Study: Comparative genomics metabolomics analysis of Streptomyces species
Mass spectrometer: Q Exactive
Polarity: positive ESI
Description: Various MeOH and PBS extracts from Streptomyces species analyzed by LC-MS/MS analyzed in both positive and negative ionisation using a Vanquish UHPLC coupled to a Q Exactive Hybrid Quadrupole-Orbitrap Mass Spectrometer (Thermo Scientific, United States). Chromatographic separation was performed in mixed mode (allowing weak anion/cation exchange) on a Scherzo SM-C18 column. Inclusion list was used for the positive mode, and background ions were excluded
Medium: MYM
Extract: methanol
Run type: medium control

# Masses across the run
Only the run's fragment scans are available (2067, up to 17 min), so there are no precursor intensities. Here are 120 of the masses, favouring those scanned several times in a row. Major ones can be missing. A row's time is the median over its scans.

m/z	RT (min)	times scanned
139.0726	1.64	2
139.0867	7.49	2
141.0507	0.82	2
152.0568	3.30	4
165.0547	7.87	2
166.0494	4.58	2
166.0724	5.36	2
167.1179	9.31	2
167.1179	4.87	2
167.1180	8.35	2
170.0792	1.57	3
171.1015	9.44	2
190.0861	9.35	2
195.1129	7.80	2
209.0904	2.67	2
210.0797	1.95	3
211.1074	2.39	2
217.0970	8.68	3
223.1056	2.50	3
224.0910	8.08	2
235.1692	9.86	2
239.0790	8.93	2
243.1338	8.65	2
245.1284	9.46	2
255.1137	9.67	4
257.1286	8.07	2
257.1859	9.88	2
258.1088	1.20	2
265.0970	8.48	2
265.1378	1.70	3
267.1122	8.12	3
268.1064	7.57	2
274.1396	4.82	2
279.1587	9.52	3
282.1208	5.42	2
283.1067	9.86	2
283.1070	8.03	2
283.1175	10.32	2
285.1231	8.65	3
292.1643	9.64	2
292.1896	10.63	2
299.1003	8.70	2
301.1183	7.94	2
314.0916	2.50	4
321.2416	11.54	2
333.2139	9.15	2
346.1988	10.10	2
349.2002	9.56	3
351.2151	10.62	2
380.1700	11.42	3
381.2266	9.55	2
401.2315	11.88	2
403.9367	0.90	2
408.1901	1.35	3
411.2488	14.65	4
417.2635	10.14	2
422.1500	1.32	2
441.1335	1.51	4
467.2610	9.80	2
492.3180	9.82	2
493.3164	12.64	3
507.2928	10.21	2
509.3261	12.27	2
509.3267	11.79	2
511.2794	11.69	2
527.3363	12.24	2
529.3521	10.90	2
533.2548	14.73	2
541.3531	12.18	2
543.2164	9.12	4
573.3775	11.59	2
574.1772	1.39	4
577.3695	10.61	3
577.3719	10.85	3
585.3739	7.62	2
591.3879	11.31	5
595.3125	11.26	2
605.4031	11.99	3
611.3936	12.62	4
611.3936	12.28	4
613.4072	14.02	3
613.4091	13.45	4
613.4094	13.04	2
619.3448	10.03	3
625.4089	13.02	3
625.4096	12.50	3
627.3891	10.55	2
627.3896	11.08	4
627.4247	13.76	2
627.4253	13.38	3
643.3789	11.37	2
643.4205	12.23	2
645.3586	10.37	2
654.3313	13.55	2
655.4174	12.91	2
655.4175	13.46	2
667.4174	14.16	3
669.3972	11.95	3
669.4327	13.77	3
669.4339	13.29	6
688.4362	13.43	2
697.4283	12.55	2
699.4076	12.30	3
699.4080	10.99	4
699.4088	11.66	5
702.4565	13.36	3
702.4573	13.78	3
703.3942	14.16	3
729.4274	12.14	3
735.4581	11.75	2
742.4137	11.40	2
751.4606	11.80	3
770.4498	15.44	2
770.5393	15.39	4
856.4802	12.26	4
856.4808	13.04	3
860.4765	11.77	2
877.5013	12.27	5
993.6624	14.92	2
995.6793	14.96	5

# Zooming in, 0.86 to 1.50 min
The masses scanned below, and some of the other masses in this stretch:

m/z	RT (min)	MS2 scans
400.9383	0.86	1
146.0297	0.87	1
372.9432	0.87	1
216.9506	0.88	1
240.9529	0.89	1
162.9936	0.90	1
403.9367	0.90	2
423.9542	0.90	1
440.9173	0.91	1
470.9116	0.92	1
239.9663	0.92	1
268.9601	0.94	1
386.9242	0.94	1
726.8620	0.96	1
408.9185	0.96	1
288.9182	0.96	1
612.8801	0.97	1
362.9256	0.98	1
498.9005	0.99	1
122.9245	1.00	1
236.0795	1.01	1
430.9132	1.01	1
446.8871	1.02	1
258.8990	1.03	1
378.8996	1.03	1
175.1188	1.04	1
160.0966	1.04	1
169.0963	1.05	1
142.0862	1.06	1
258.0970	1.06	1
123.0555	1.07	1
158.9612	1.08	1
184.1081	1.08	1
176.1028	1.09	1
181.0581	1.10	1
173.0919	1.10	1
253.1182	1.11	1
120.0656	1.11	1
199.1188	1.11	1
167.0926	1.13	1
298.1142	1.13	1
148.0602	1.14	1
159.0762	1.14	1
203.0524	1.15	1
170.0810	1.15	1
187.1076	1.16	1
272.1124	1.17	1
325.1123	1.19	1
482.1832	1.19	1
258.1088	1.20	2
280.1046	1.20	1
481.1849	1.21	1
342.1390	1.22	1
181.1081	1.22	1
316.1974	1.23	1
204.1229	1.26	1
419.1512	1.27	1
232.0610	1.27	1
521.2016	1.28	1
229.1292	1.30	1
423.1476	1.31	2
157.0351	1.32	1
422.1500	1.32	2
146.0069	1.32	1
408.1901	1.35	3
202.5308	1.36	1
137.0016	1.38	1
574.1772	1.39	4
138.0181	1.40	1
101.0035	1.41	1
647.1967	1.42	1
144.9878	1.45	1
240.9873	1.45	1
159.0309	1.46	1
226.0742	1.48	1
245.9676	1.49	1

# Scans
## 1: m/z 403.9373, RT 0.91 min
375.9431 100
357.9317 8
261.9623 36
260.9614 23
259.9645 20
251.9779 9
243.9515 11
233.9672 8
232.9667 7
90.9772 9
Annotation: Reads as inorganic or metal-containing ion.

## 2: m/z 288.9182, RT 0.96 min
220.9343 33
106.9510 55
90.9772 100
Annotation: Reads as inorganic or metal-containing ion.

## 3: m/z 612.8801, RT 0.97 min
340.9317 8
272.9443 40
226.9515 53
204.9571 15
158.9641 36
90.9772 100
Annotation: Reads as inorganic or metal-containing ion.

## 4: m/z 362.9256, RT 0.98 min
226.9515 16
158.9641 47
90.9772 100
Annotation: Reads as salt cluster ion.

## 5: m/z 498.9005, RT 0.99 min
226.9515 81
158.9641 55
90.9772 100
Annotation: Reads as salt cluster ion.

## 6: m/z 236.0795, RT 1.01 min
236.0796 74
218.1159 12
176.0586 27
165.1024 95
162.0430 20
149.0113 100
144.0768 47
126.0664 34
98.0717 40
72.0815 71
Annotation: Precursor loses C2H4O2 to 176.0586. Low-mass fragments fit 144.0768 C5H10N3O2+, 126.0664 C5H8N3O+, 98.0717 C4H8N3+, 72.0815 C4H10N+.

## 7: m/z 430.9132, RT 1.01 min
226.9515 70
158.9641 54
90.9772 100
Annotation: Reads as salt cluster ion.

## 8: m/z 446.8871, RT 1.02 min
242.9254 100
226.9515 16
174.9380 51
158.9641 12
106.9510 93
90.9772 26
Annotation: Reads as inorganic or metal-containing ion.

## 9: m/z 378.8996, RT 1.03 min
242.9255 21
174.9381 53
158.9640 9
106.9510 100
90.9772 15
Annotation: Reads as inorganic or metal-containing ion.

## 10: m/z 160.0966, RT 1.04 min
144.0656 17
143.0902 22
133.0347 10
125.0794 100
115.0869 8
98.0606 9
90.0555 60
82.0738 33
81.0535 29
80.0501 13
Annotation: Likely formula C7H13NO3 ([M+H]+, ion C7H14NO3+). Some main peaks are unassigned, so the spectrum may be mixed.

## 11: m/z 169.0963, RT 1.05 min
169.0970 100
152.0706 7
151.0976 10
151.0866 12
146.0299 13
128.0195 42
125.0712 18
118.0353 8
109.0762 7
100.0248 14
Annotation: Precursor loses NH3 to 152.0706, H2O to 151.0866, C2H4O2 to 109.0762. Likely formula C8H12N2O2 ([M+H]+, ion C8H13N2O2+).

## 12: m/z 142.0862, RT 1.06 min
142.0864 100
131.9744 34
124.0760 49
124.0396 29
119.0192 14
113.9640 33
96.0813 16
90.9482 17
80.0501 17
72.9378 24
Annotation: Precursor loses H2O to 124.0760, CH2O2 to 96.0813. Best ion formula, uncertain: C7H12NO2+.

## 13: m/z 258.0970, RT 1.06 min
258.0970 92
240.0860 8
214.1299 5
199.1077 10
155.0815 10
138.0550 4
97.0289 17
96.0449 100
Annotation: Precursor loses C6H10O5 to 96.0449. Best ion formula, uncertain: C11H16NO6+.

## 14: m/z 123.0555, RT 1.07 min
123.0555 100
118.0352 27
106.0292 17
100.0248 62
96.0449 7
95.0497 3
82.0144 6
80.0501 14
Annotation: Precursor loses NH3 to 106.0292, HCN to 96.0449, HNCO to 80.0501. Best ion formula, uncertain: C6H7N2O+.

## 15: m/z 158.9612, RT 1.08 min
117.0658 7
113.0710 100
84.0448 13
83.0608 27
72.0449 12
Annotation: Reads as inorganic or metal-containing ion. A better scan would help confirm this.

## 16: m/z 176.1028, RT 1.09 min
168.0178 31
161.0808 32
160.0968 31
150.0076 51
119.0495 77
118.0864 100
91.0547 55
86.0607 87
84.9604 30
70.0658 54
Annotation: [M+H]+ of C6H13N3O3; a weak lead is Citrulline, NC(=O)NCCCC(N)C(=O)O or something close to it. Likely class: Carboxylic acids and derivatives. A better scan would help confirm this.
Possible structures for C6H13N3O3 [M+H]+ (probability):
- Citrulline, NC(=O)NCCCC(N)C(=O)O 0.21
- not listed 0.79

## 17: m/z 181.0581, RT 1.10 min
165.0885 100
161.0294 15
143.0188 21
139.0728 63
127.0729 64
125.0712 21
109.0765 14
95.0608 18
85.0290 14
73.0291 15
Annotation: Composition C6H10N2NaO3+; not identified further. This ion alone may not settle the call. Some main peaks are unassigned, so the spectrum may be mixed.

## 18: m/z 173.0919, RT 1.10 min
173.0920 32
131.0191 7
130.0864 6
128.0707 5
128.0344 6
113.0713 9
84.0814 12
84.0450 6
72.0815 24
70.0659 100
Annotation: Fragments: 72.0815 C4H10N+, 70.0659 C4H8N+. Likely formula C7H12N2O3 ([M+H]+, ion C7H13N2O3+).

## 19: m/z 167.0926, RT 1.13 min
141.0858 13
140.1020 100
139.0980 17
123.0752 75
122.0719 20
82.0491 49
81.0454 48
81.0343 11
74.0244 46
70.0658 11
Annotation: Precursor loses CO to 139.0980, CH3NO to 122.0719. Best ion formula, uncertain: C7H11N4O+. This ion alone may not settle the call. Some main peaks are unassigned, so the spectrum may be mixed.

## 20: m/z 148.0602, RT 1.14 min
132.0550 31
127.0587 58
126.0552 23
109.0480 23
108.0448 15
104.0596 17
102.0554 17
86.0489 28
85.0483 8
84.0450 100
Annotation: Precursor loses CH2O2 to 102.0554, CH2O2 + H2O to 84.0450. Peaks explained: 102.0554 C4H8NO2+, 84.0450 C4H6NO+. Likely formula C5H9NO4 ([M+H]+, ion C5H10NO4+). Some main peaks are unassigned, so the spectrum may be mixed.

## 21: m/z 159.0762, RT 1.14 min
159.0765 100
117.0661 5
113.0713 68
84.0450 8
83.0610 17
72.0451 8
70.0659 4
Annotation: [M+H]+ of 5-hydroxyectoine (C6H10N2O3); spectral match. N1CC(O)C(C(=O)O)N=C1C. (Carboxylic acids and derivatives)

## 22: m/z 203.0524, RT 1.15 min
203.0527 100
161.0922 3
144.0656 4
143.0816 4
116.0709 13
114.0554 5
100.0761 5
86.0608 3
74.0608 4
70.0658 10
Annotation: Unassigned.

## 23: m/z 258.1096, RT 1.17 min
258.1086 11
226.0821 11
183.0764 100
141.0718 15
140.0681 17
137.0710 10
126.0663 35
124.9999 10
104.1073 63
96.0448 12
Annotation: Best ion formula, uncertain: C8H21NO6P+.

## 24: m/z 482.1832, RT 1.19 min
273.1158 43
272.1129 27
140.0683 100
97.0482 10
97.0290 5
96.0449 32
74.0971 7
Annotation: Low-mass fragments fit 97.0290 C5H5O2+, 96.0449 C5H6NO+, 74.0971 C4H12N+.

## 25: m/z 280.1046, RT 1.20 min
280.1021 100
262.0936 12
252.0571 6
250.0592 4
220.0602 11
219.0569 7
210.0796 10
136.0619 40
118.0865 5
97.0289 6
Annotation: Precursor loses H2O to 262.0936. Tentative formulas, best first: C11H14N5O4+ 0.65. The first would be C11H13N5O4 as [M+H]+. If C11H14N5O4+: assigned ions: 262.0936 C11H12N5O3+, 136.0619 C5H6N5+, 97.0289 C5H5O2+.

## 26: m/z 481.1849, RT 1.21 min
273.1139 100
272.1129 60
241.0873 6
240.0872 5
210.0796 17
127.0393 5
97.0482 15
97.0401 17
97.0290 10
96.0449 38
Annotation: Low-mass fragments fit 97.0401 C4H5N2O+, 97.0290 C5H5O2+, 96.0449 C5H6NO+.

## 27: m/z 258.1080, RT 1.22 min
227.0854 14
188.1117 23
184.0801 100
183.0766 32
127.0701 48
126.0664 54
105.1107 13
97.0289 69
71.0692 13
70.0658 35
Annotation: Precursor loses C2H5NO2 to 183.0766, C5H8O4 to 126.0664. Low-mass fragments fit 126.0664 C5H8N3O+, 97.0289 C5H5O2+.

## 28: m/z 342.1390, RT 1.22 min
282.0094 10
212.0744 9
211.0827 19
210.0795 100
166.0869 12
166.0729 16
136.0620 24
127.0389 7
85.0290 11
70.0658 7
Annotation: Composition C12H24NO10+; not identified further. A better scan would help confirm this. Some main peaks are unassigned, so the spectrum may be mixed.

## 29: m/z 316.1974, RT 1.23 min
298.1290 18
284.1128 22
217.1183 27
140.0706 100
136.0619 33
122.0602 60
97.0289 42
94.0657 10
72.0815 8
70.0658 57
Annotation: Low-mass fragments fit 97.0289 C5H5O2+, 94.0657 C6H8N+, 72.0815 C4H10N+, 70.0658 C4H8N+.

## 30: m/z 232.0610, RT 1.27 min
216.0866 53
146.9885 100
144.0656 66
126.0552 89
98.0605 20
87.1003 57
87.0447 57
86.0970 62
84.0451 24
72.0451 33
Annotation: [M+Na]+ of C7H15NO4S, probably 3[N-Morpholino]propane sulfonic acid, O=S(=O)(O)CCCN1CCOCC1. A better scan would help confirm this.
Possible structures for C7H15NO4S [M+Na]+ (probability):
- 3[N-Morpholino]propane sulfonic acid, O=S(=O)(O)CCCN1CCOCC1 0.82
- not listed 0.18

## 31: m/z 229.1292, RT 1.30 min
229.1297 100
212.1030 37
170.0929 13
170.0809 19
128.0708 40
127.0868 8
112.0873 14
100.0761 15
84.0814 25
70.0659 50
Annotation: Precursor loses NH3 to 212.1030. Assigned ions: 212.1030 C9H14N3O3+, 128.0708 C6H10NO2+, 84.0814 C5H10N+, 70.0659 C4H8N+. Likely formula C9H16N4O3 ([M+H]+, ion C9H17N4O3+). Likely class: Carboxylic acids and derivatives.

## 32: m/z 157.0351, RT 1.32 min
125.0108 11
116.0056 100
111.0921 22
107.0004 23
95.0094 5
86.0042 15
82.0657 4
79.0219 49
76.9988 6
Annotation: Best ion formula, uncertain: C4H13O2S2+. This spectrum alone may not be enough to confirm it. Some main peaks are unassigned, so the spectrum may be mixed.

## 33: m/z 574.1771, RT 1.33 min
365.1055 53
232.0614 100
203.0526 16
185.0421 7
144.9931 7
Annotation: No annotation.

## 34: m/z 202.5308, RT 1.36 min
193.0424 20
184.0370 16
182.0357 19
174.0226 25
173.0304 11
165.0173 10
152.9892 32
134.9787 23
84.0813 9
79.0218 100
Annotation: Unknown.

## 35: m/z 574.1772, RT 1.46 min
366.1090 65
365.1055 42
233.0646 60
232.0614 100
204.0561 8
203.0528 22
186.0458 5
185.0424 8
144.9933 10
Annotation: Tentative formulas, best first: C32H27F3N3O2S+ 0.50.

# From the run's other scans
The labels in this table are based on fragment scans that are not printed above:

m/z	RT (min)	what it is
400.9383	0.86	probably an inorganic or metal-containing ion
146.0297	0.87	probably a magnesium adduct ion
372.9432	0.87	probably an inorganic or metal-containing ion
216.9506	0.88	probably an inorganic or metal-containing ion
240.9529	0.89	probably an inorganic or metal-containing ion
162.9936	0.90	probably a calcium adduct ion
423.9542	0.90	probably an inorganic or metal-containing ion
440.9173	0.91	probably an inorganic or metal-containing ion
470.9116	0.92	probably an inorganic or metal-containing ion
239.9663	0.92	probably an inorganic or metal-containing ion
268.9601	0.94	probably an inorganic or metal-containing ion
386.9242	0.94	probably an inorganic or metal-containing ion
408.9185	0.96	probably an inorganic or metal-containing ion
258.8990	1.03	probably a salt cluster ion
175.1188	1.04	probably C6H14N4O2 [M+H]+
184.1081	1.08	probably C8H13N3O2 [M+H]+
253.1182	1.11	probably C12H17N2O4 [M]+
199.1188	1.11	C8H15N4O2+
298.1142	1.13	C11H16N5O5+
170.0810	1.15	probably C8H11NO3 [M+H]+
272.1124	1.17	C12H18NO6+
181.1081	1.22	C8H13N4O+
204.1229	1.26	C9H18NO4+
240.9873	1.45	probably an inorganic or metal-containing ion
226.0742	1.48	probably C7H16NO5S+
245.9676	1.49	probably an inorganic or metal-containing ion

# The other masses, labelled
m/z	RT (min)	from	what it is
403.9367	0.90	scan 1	probably an inorganic or metal-containing ion
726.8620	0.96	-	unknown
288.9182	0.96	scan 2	probably an inorganic or metal-containing ion
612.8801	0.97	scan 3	probably an inorganic or metal-containing ion
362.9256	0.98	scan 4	probably a salt cluster ion
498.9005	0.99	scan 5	probably a salt cluster ion
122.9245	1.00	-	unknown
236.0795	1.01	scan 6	unknown
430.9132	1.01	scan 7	probably a salt cluster ion
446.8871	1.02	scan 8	probably an inorganic or metal-containing ion
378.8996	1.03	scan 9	probably an inorganic or metal-containing ion
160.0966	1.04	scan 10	probably C7H13NO3 [M+H]+ (the spectrum may be mixed)
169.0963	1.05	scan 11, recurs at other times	probably C8H12N2O2 [M+H]+ (perhaps background, or a peak's tail)
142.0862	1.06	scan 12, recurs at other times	tentatively C7H12NO2+ (perhaps background, or a peak's tail)
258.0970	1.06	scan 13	tentatively C11H16NO6+
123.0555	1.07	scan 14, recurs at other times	tentatively C6H7N2O+ (perhaps background, or a peak's tail)
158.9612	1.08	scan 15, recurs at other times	probably an inorganic or metal-containing ion (perhaps background, or a peak's tail)
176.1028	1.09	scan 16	tentatively Citrulline or an isomer, C6H13N3O3 [M+H]+
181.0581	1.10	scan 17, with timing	probably [M+Na]+ of the molecule that gives 159.0762 (putatively 5-hydroxyectoine)
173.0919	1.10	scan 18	probably C7H12N2O3 [M+H]+
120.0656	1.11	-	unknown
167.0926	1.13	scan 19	tentatively C7H11N4O+ (the spectrum may be mixed)
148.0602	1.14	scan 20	probably C5H9NO4 [M+H]+ (the spectrum may be mixed)
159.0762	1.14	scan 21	putatively 5-hydroxyectoine, C6H10N2O3 [M+H]+
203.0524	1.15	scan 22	unknown
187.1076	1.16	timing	probably [M+NH4]+ of the molecule that gives 170.0810 (C8H11NO3)
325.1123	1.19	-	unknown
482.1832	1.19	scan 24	unknown
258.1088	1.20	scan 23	tentatively C8H21NO6P+
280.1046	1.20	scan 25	unknown
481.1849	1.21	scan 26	unknown
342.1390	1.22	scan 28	probably C12H24NO10+ (the spectrum may be mixed)
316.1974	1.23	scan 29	unknown
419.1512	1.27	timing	probably [2M+H]+ of the molecule that gives 232.0610 (likely 3[N-Morpholino]propane sulfonic acid), usually a lab contaminant
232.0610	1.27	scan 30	likely 3[N-Morpholino]propane sulfonic acid, C7H15NO4S [M+Na]+, usually a lab contaminant
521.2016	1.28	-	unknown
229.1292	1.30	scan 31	probably C9H16N4O3 [M+H]+
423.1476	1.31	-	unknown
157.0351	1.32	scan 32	tentatively C4H13O2S2+ (the spectrum may be mixed)
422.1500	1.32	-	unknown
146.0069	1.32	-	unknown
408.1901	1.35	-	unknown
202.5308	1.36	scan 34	unknown
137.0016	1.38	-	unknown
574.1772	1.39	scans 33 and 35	unknown
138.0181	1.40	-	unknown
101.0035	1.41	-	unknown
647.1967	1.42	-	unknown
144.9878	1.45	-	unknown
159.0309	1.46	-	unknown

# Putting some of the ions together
- At 1.14 min, 2 masses probably come from one molecule, putatively 5-hydroxyectoine (C6H10N2O3): 159.0762 [M+H]+ and 181.0581 [M+Na]+.
- At 1.15 min, 2 masses probably come from one molecule, C8H11NO3: 170.0810 [M+H]+ and 187.1076 [M+NH4]+.
- At 1.27 min, 2 masses probably come from one molecule, likely 3[N-Morpholino]propane sulfonic acid (C7H15NO4S), usually a lab contaminant: 232.0610 [M+Na]+ and 419.1512 [2M+H]+.